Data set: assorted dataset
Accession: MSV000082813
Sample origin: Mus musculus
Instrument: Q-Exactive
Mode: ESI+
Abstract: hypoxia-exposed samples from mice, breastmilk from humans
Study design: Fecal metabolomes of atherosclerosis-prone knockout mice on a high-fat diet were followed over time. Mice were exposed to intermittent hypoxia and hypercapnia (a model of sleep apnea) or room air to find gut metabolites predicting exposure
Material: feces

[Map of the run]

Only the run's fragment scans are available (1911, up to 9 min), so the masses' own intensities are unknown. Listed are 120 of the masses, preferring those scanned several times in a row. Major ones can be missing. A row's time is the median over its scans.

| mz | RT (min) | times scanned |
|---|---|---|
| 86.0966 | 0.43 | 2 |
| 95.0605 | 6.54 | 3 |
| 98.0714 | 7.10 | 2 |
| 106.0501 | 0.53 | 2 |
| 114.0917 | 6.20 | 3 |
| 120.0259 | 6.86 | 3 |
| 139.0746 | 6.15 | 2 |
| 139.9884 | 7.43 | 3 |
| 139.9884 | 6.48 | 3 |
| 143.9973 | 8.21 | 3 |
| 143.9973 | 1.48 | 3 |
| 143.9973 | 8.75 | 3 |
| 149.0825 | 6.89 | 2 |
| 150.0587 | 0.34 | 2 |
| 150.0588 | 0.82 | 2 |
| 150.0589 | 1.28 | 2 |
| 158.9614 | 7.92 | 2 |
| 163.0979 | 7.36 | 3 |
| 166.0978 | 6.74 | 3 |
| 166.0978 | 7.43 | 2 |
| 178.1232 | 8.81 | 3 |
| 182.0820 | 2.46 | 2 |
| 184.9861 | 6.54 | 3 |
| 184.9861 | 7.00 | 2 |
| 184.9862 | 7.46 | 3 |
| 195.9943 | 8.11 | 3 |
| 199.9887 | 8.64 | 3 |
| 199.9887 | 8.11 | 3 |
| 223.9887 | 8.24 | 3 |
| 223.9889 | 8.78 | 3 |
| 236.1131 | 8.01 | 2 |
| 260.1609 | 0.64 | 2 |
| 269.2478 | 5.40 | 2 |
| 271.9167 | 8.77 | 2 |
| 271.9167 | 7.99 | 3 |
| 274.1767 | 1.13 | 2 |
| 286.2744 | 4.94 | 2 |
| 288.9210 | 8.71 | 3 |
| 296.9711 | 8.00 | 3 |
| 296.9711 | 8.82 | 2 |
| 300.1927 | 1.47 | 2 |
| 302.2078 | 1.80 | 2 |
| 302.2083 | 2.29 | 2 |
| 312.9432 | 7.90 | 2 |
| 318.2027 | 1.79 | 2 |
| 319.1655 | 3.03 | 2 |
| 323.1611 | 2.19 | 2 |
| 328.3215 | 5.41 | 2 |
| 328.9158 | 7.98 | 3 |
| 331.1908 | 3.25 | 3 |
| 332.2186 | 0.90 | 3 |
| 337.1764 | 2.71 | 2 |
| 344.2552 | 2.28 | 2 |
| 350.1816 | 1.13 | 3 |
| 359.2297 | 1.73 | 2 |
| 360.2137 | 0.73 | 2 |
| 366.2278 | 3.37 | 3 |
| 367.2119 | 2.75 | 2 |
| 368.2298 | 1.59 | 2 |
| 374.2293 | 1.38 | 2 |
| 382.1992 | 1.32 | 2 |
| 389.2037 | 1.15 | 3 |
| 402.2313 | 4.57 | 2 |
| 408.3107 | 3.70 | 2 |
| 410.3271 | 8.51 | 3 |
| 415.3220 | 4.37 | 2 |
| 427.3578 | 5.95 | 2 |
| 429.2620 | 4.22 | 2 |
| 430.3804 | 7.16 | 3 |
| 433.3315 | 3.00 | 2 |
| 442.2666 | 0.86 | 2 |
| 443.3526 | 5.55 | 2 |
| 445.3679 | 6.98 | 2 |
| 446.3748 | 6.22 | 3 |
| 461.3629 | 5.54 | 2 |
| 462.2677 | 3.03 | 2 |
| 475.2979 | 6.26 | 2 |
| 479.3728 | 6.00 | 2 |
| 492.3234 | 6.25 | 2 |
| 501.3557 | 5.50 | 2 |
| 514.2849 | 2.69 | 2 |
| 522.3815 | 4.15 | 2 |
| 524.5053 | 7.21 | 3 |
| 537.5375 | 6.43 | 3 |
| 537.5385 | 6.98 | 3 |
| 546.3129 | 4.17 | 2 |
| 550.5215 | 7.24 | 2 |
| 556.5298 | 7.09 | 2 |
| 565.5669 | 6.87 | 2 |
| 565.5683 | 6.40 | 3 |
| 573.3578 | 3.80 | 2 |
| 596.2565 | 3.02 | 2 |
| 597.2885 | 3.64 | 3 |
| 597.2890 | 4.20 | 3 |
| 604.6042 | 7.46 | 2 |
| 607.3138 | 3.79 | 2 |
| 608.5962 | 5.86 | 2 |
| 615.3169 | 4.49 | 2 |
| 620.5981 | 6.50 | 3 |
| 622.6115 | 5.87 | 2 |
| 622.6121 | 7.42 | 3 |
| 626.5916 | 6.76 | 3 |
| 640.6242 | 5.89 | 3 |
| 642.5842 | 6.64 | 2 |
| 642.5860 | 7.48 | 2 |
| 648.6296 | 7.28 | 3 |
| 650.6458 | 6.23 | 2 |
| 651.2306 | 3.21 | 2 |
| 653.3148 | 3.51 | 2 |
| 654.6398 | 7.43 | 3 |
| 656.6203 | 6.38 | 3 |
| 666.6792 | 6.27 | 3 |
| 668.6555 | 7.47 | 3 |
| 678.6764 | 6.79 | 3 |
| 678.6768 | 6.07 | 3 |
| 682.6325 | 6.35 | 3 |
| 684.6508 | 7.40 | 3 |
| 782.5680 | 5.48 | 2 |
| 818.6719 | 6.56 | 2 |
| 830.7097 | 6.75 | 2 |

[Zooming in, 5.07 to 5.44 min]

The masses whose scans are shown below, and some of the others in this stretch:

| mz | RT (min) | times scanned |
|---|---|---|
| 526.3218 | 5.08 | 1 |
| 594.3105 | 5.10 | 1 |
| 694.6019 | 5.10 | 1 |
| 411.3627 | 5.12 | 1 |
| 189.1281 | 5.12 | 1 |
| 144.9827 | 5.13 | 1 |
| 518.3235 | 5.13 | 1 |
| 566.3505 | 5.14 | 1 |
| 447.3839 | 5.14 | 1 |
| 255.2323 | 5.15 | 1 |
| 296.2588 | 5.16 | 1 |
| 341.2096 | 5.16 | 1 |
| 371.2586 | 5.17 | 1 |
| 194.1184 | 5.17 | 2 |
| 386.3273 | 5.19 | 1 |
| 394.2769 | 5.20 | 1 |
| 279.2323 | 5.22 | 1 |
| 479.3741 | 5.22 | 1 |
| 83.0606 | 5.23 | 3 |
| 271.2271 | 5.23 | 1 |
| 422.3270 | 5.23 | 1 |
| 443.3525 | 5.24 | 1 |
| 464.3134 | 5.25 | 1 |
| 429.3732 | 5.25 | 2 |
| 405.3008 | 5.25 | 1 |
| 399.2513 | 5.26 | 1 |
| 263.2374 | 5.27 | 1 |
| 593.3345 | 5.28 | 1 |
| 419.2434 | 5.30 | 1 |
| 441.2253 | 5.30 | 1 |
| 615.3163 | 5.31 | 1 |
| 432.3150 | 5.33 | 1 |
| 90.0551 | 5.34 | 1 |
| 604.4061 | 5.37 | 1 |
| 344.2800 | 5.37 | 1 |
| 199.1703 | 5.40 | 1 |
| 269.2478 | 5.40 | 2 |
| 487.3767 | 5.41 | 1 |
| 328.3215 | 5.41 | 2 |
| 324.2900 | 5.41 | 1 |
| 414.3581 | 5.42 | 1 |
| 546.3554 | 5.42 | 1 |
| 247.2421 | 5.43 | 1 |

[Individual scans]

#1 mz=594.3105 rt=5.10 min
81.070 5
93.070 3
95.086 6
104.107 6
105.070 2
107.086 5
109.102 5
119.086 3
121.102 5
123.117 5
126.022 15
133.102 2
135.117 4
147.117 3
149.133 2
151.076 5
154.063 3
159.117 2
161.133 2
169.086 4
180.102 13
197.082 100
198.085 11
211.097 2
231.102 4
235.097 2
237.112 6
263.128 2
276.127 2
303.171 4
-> Best ion formula, uncertain: C31H48NO8S+.
Peaks:
  237.112 C13H17O4+
  231.102 C14H15O3+
  197.082 C10H13O4+
  180.102 C10H14NO2+
  169.086 C9H13O3+
  151.076 C9H11O2+
  126.022 C2H8NO3S+
  123.117 C9H15+
  121.102 C9H13+
  109.102 C8H13+
  107.086 C8H11+
  104.107 C5H14NO+
  95.086 C7H11+
  81.070 C6H9+

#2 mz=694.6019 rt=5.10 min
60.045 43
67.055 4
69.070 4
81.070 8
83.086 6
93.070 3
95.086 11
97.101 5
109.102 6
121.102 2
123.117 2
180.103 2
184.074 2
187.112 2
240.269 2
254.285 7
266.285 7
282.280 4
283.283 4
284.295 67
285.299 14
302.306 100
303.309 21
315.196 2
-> Fragments with one fitting formula: 109.102 C8H13+, 95.086 C7H11+, 83.086 C6H11+, 81.070 C6H9+, 60.045 C2H6NO+. Ranked ion formulas (unconfirmed): C42H80NO6+ 0.19. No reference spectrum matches.

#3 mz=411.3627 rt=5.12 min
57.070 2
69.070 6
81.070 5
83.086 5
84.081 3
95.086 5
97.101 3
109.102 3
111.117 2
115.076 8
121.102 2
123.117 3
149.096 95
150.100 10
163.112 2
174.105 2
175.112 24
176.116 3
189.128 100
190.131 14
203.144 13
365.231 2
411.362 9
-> Tentatively CC(C)=CCCC(C)CCCC(C)=CCCC1(C)CCc2cc(C)c(C)c(C)c2O1 or a related isomer (C29H46O, [M+H]+). Likely class: Prenol lipids.
Structure candidates, most likely first:
  CC(C)=CCCC(C)CCCC(C)=CCCC1(C)CCc2cc(C)c(C)c(C)c2O1 as [M+H]+: 9%
  CC(C)=CCCC(C)CCCC(C)CCCC1(C)CCc2c(C)c(O)c(C)c(C)c2O1 as [M+H-H2O]+: 6%
  CC(C)=CCCC(C)CCCC(C)=CCCC1(C)CCc2c(C)cc(C)c(C)c2O1 as [M+H]+ (in silico): 3%
  not listed: 82%
Peaks:
  411.362 C29H47O+ precursor
  203.144 C14H19O+
  189.128 C13H17O+
  175.112 C12H15O+
  149.096 C10H13O+
  95.086 C7H11+
  83.086 C6H11+
  81.070 C6H9+
  69.070 C5H9+

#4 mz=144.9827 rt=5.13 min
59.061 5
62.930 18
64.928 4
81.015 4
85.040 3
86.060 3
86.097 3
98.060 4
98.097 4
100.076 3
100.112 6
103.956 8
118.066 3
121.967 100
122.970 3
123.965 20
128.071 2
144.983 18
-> Reads as inorganic or metal-containing ion.

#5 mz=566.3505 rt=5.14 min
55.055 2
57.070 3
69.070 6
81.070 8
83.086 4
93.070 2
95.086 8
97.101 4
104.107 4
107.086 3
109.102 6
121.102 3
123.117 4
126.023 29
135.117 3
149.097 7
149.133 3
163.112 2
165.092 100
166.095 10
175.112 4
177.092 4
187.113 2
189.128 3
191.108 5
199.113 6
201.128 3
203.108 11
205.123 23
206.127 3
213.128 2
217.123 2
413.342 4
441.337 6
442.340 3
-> Best ion formula, uncertain: C31H52NO6S+. A better scan would help confirm this.
Peaks:
  441.337 C29H45O3+ loss of C2H7NO3S
  413.342 C28H45O2+ loss of C3H7NO4S
  205.123 C13H17O2+
  203.108 C13H15O2+
  199.113 C14H15O+
  191.108 C12H15O2+
  177.092 C11H13O2+
  165.092 C10H13O2+
  149.097 C10H13O+
  126.023 C2H8NO3S+
  123.117 C9H15+
  109.102 C8H13+
  104.107 C5H14NO+
  97.101 C7H13+
  95.086 C7H11+
  83.086 C6H11+
  81.070 C6H9+
  69.070 C5H9+

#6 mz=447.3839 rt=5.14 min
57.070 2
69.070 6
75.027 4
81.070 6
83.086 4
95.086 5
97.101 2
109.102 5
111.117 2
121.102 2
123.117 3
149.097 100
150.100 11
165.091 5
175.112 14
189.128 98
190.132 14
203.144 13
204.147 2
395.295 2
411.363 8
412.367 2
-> Ion C29H51O3+, likely [M+H]+ of C29H50O3; structure open. Likely class: Prenol lipids.
Peaks:
  411.363 C29H47O+ loss of 2 H2O
  203.144 C14H19O+
  189.128 C13H17O+
  175.112 C12H15O+
  165.091 C10H13O2+
  149.097 C10H13O+
  109.102 C8H13+
  95.086 C7H11+
  83.086 C6H11+
  81.070 C6H9+
  69.070 C5H9+

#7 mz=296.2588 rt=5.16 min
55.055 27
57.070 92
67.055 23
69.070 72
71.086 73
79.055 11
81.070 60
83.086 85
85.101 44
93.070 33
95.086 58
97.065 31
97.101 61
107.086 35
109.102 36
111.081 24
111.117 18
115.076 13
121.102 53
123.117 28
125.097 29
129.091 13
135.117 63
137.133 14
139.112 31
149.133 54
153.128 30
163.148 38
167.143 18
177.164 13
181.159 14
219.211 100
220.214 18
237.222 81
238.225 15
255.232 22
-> Best ion formula, uncertain: C18H34NO2+.
Peaks:
  255.232 C16H31O2+ loss of C2H3N
  237.222 C16H29O+ loss of C2H5NO
  219.211 C16H27+ loss of C2H7NO2
  181.159 C12H21O+ loss of C6H13NO
  177.164 C13H21+ loss of C5H13NO2
  167.143 C11H19O+ loss of C7H15NO
  163.148 C12H19+ loss of C6H15NO2
  153.128 C10H17O+ loss of C8H17NO
  149.133 C11H17+ loss of C7H17NO2
  139.112 C9H15O+ loss of C9H19NO
  137.133 C10H17+ loss of C8H17NO2
  135.117 C10H15+ loss of C8H19NO2
  129.091 C7H13O2+ loss of C11H21N
  125.097 C8H13O+ loss of C10H21NO
  123.117 C9H15+ loss of C9H19NO2
  121.102 C9H13+ loss of C9H21NO2
  115.076 C6H11O2+ loss of C12H23N
  111.117 C8H15+ loss of C10H19NO2
  111.081 C7H11O+ loss of C11H23NO
  109.102 C8H13+ loss of C10H21NO2
  107.086 C8H11+ loss of C10H23NO2
  97.101 C7H13+ loss of C11H21NO2
  97.065 C6H9O+ loss of C12H25NO
  95.086 C7H11+
  93.070 C7H9+
  85.101 C6H13+
  83.086 C6H11+
  81.070 C6H9+
  79.055 C6H7+
  71.086 C5H11+
  69.070 C5H9+
  67.055 C5H7+
  57.070 C4H9+
  55.055 C4H7+

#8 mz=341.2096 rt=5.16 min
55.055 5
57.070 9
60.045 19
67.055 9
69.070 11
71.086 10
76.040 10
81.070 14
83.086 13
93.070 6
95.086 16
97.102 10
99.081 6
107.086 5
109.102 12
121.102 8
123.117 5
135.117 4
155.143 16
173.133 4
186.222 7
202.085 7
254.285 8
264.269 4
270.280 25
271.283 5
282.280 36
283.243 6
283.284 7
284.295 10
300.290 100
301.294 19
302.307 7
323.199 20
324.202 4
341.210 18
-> Best ion formula, uncertain: C20H30NaO3+. A better scan would help confirm this. Some main peaks are unassigned, so the spectrum may be mixed.

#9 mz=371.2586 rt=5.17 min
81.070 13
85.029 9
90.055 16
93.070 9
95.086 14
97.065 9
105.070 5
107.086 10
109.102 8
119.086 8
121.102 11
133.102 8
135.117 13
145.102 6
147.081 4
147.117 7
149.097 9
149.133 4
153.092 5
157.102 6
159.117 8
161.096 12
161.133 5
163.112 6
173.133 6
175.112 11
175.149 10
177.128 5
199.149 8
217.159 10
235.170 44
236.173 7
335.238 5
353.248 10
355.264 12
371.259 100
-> [M+H]+ of C24H34O3, probably 3-oxochola-4,6-dien-24-oate, CC(CCC(=O)O)C1CCC2C3C=CC4=CC(=O)CCC4(C)C3CCC12C. Likely class: Steroids and steroid derivatives.
Structure candidates for C24H34O3 [M+H]+, most likely first:
  3-oxochola-4,6-dien-24-oate, CC(CCC(=O)O)C1CCC2C3C=CC4=CC(=O)CCC4(C)C3CCC12C: 86%
  not listed: 14%
Peaks:
  371.259 C24H35O3+ precursor
  353.248 C24H33O2+ loss of H2O
  335.238 C24H31O+ loss of 2 H2O
  235.170 C15H23O2+ loss of C9H12O
  217.159 C15H21O+ loss of C9H14O2
  199.149 C15H19+ loss of C9H16O3
  177.128 C12H17O+ loss of C12H18O2
  175.149 C13H19+ loss of C11H16O3
  175.112 C12H15O+ loss of C12H20O2
  173.133 C13H17+ loss of C11H18O3
  163.112 C11H15O+
  161.133 C12H17+
  161.096 C11H13O+
  159.117 C12H15+
  157.102 C12H13+
  153.092 C9H13O2+
  149.133 C11H17+
  149.097 C10H13O+
  147.117 C11H15+
  147.081 C10H11O+
  145.102 C11H13+
  135.117 C10H15+
  133.102 C10H13+
  121.102 C9H13+
  119.086 C9H11+
  109.102 C8H13+
  107.086 C8H11+
  105.070 C8H9+
  97.065 C6H9O+
  95.086 C7H11+
  93.070 C7H9+
  85.029 C4H5O2+
  81.070 C6H9+

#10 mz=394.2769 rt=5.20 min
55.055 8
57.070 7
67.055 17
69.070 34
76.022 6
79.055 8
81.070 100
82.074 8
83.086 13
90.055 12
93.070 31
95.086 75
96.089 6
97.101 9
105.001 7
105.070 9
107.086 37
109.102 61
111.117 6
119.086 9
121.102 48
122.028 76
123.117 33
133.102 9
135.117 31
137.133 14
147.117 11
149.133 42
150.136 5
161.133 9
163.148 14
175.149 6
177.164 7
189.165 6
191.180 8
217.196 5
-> Tentatively S-geranylgeranyl-cysteine, CC(C)=CCCC(C)=CCCC(C)=CCCC(C)=CCSCC(N)C(=O)O (C23H39NO2S, [M+H]+). Likely class: Prenol lipids.
Structure candidates for C23H39NO2S [M+H]+, most likely first:
  S-geranylgeranyl-cysteine, CC(C)=CCCC(C)=CCCC(C)=CCCC(C)=CCSCC(N)C(=O)O: 59%
  CC(C)=CCCC(C)=CCC(C=C(C)CCC=C(C)C)SCC(N)C(=O)O: 6%
  CC(C)=CCCC(C)=CCCC(C)=CCCC(C)=CCNC(CS)C(=O)O: 5%
  CC(C)=CCCC(C)=CCCC(C)=CCCC(C)=CCOC(=O)C(N)CS: 3%
  not listed: 27%
Peaks:
  217.196 C16H25+ loss of C7H15NO2S
  191.180 C14H23+
  189.165 C14H21+
  177.164 C13H21+
  175.149 C13H19+
  163.148 C12H19+
  161.133 C12H17+
  149.133 C11H17+
  147.117 C11H15+
  137.133 C10H17+
  135.117 C10H15+
  133.102 C10H13+
  123.117 C9H15+
  122.028 C3H8NO2S+
  121.102 C9H13+
  119.086 C9H11+
  111.117 C8H15+
  109.102 C8H13+
  107.086 C8H11+
  105.070 C8H9+
  105.001 C3H5O2S+
  97.101 C7H13+
  95.086 C7H11+
  93.070 C7H9+
  90.055 C3H8NO2+
  83.086 C6H11+
  81.070 C6H9+
  79.055 C6H7+
  76.022 C2H6NS+
  69.070 C5H9+
  67.055 C5H7+
  57.070 C4H9+
  55.055 C4H7+

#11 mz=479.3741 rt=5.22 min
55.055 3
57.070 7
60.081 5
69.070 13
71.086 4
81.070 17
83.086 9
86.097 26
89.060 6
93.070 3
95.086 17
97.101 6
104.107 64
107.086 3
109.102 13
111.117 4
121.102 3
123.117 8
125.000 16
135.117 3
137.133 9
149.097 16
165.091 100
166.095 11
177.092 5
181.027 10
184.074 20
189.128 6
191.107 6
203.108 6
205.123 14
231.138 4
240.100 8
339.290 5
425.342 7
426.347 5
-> Fragments with one fitting formula: 149.097 C10H13O+, 137.133 C10H17+, 123.117 C9H15+, 109.102 C8H13+, 104.107 C5H14NO+, 97.101 C7H13+, 95.086 C7H11+, 89.060 C4H9O2+, 86.097 C5H12N+, 83.086 C6H11+, 81.070 C6H9+, 69.070 C5H9+, 57.070 C4H9+. Possible markers: 104.107 (choline). No confident formula. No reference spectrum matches.

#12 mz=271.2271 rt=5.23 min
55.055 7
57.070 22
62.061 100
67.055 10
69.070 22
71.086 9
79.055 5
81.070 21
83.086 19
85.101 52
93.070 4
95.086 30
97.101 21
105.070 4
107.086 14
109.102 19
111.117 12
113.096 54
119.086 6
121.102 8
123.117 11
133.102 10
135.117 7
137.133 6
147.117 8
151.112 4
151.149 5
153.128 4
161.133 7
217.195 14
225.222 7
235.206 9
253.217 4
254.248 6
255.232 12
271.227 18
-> Ion C16H31O3+, likely [M+H]+ of C16H30O3; structure open. Likely class: Fatty Acyls.
Peaks:
  271.227 C16H31O3+ precursor
  235.206 C16H27O+ loss of 2 H2O
  225.222 C15H29O+ loss of CH2O2
  217.195 C16H25+ loss of 3 H2O
  151.149 C11H19+ loss of C5H12O3
  147.117 C11H15+
  137.133 C10H17+ loss of C6H14O3
  135.117 C10H15+
  133.102 C10H13+
  123.117 C9H15+ loss of C7H16O3
  121.102 C9H13+
  119.086 C9H11+
  113.096 C7H13O+ loss of C9H18O2
  111.117 C8H15+ loss of C8H16O3
  109.102 C8H13+ loss of C8H18O3
  107.086 C8H11+
  105.070 C8H9+
  97.101 C7H13+ loss of C9H18O3
  95.086 C7H11+ loss of C9H20O3
  85.101 C6H13+ loss of C10H18O3
  83.086 C6H11+ loss of C10H20O3
  81.070 C6H9+ loss of C10H22O3
  79.055 C6H7+
  71.086 C5H11+
  69.070 C5H9+
  67.055 C5H7+
  57.070 C4H9+
  55.055 C4H7+

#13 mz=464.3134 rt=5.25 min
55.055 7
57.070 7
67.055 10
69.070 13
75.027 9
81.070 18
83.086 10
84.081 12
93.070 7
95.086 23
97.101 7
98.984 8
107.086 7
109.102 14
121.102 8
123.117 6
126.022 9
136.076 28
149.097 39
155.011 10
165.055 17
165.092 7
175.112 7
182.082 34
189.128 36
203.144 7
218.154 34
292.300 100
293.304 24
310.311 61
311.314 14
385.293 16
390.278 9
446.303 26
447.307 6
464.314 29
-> Tentatively the lipid LPE O-18:2 (C23H46NO6P, [M+H]+).
Peaks:
  464.314 C23H47NO6P+ precursor
  446.303 C23H45NO5P+ loss of H2O
  390.278 C20H41NO4P+ loss of C3H6O2
  310.311 C20H40NO+ loss of C3H7O5P
  292.300 C20H38N+ loss of C3H9O6P
  218.154 C14H20NO+
  203.144 C14H19O+
  189.128 C13H17O+
  182.082 C9H12NO3+
  175.112 C12H15O+
  165.092 C10H13O2+
  165.055 C9H9O3+
  155.011 C3H8O5P+
  149.097 C10H13O+
  136.076 C8H10NO+
  123.117 C9H15+
  121.102 C9H13+
  109.102 C8H13+
  107.086 C8H11+
  98.984 H4O4P+
  97.101 C7H13+
  95.086 C7H11+
  93.070 C7H9+
  84.081 C5H10N+
  83.086 C6H11+
  81.070 C6H9+
  69.070 C5H9+
  67.055 C5H7+
  57.070 C4H9+
  55.055 C4H7+

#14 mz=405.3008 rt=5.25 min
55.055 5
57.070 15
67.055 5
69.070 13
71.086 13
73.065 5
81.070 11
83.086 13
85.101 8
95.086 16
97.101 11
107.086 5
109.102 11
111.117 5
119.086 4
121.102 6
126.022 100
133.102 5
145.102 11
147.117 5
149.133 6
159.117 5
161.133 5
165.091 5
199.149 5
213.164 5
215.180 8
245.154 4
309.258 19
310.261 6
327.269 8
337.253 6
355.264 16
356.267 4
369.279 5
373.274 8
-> Ion formula C25H41O4+; adduct and structure open.
Peaks:
  373.274 C24H37O3+ loss of CH4O
  369.279 C25H37O2+ loss of 2 H2O
  355.264 C24H35O2+
  337.253 C24H33O+
  327.269 C23H35O+ loss of C2H6O3
  309.258 C23H33+
  245.154 C16H21O2+ loss of C9H20O2
  215.180 C16H23+ loss of C9H18O4
  213.164 C16H21+ loss of C9H20O4
  199.149 C15H19+
  165.091 C10H13O2+
  161.133 C12H17+
  159.117 C12H15+
  149.133 C11H17+
  147.117 C11H15+
  145.102 C11H13+
  133.102 C10H13+
  121.102 C9H13+
  119.086 C9H11+
  111.117 C8H15+
  109.102 C8H13+
  107.086 C8H11+
  97.101 C7H13+
  95.086 C7H11+
  85.101 C6H13+
  83.086 C6H11+
  81.070 C6H9+
  73.065 C4H9O+
  71.086 C5H11+
  69.070 C5H9+
  67.055 C5H7+
  57.070 C4H9+
  55.055 C4H7+

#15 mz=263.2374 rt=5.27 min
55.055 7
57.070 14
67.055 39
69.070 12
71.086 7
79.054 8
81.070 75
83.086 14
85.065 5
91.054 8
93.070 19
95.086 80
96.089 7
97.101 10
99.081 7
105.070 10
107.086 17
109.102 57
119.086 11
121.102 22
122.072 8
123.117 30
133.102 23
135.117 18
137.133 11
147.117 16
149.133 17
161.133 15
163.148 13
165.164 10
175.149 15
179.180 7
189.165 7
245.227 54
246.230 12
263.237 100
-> Ion formula C18H31O+; adduct and structure open. Likely class: Fatty Acyls.
Peaks:
  263.237 C18H31O+ precursor
  245.227 C18H29+ loss of H2O
  189.165 C14H21+ loss of C4H10O
  179.180 C13H23+ loss of C5H8O
  175.149 C13H19+ loss of C5H12O
  165.164 C12H21+ loss of C6H10O
  163.148 C12H19+ loss of C6H12O
  161.133 C12H17+ loss of C6H14O
  149.133 C11H17+ loss of C7H14O
  147.117 C11H15+ loss of C7H16O
  137.133 C10H17+ loss of C8H14O
  135.117 C10H15+ loss of C8H16O
  133.102 C10H13+ loss of C8H18O
  123.117 C9H15+ loss of C9H16O
  121.102 C9H13+ loss of C9H18O
  119.086 C9H11+ loss of C9H20O
  109.102 C8H13+ loss of C10H18O
  107.086 C8H11+ loss of C10H20O
  105.070 C8H9+ loss of C10H22O
  99.081 C6H11O+ loss of C12H20
  97.101 C7H13+ loss of C11H18O
  95.086 C7H11+ loss of C11H20O
  93.070 C7H9+ loss of C11H22O
  91.054 C7H7+ loss of C11H24O
  85.065 C5H9O+ loss of C13H22
  83.086 C6H11+ loss of C12H20O
  81.070 C6H9+ loss of C12H22O
  79.054 C6H7+ loss of C12H24O
  71.086 C5H11+ loss of C13H20O
  69.070 C5H9+ loss of C13H22O
  67.055 C5H7+ loss of C13H24O
  57.070 C4H9+
  55.055 C4H7+

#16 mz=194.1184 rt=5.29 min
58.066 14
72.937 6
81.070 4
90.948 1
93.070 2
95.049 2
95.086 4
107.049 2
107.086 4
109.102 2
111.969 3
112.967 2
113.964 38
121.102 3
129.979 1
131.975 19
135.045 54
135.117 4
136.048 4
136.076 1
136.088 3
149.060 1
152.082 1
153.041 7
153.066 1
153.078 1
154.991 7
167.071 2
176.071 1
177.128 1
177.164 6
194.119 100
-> Tentatively (4-carboxyphenyl)methyl-trimethylazanium, C[N+](C)(C)Cc1ccc(C(=O)O)cc1 (C11H16NO2, [M]+).

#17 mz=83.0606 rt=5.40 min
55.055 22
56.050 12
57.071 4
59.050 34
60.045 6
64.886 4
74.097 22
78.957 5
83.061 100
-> Ion formula C4H7N2+; adduct and structure open. May be an in-source fragment.

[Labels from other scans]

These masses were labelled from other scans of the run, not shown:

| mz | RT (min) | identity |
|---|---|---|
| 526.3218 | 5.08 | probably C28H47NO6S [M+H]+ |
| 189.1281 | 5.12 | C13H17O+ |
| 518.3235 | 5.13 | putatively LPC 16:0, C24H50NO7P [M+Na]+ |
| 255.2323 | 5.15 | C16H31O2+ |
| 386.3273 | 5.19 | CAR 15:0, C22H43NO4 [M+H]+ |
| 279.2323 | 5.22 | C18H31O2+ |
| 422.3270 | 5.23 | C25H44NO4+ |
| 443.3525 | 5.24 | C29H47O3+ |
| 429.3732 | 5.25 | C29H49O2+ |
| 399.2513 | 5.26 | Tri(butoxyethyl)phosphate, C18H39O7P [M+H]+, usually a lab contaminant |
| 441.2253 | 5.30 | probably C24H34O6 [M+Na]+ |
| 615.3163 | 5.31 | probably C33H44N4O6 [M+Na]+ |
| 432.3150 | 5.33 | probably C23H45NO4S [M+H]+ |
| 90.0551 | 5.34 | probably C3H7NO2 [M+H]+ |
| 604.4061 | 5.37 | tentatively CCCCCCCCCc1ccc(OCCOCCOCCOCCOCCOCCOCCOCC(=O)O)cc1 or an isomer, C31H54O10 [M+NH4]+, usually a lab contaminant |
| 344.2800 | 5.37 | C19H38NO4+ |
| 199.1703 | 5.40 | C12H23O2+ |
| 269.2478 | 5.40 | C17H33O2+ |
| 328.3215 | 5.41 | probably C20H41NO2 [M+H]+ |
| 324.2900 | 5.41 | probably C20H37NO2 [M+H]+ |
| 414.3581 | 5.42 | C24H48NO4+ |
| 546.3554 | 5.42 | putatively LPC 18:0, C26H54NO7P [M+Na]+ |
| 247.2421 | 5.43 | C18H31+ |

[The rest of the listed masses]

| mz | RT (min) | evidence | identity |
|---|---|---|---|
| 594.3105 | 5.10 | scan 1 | tentatively C31H48NO8S+ |
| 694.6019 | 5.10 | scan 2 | unknown |
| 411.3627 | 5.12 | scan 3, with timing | tentatively CC(C)=CCCC(C)CCCC(C)=CCCC1(C)CCc2cc(C)c(C)c(C)c2O1 or an isomer, C29H46O [M+H]+, though it may just be [M+H-2H2O]+ of the molecule that gives 447.3839 (C29H50O3) |
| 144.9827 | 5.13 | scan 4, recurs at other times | probably an inorganic or metal-containing ion (perhaps background, or a peak's tail) |
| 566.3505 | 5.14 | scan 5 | tentatively C31H52NO6S+ |
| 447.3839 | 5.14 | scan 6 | probably C29H50O3 [M+H]+ |
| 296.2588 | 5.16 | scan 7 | tentatively C18H34NO2+ |
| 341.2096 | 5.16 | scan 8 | tentatively C20H30NaO3+ (the spectrum may be mixed) |
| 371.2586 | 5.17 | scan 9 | likely 3-oxochola-4,6-dien-24-oate, C24H34O3 [M+H]+ |
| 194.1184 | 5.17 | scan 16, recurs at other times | tentatively (4-carboxyphenyl)methyl-trimethylazanium, C11H16NO2 [M]+, usually a lab contaminant (perhaps background, or a peak's tail) |
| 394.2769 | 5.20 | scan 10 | tentatively S-geranylgeranyl-cysteine, C23H39NO2S [M+H]+ |
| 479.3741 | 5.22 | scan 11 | unknown |
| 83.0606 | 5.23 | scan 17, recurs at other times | probably C4H7N2+ (perhaps background, or a peak's tail) |
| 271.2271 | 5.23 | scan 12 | probably C16H30O3 [M+H]+ |
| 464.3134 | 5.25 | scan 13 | tentatively LPE O-18:2, C23H46NO6P [M+H]+ |
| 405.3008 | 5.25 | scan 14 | C25H41O4+ |
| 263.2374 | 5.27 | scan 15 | C18H31O+ |
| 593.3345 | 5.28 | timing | probably [M+H]+ of the molecule that gives 615.3163 (C33H44N4O6) |
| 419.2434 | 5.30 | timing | probably [M+H]+ of the molecule that gives 441.2253 (C24H34O6) |
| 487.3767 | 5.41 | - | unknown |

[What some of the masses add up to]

- At 5.30 min, 2 masses probably come from one molecule, C24H34O6: 441.2253 [M+Na]+ and 419.2434 [M+H]+.
- At 5.31 min, 2 masses probably come from one molecule, C33H44N4O6: 615.3163 [M+Na]+ and 593.3345 [M+H]+.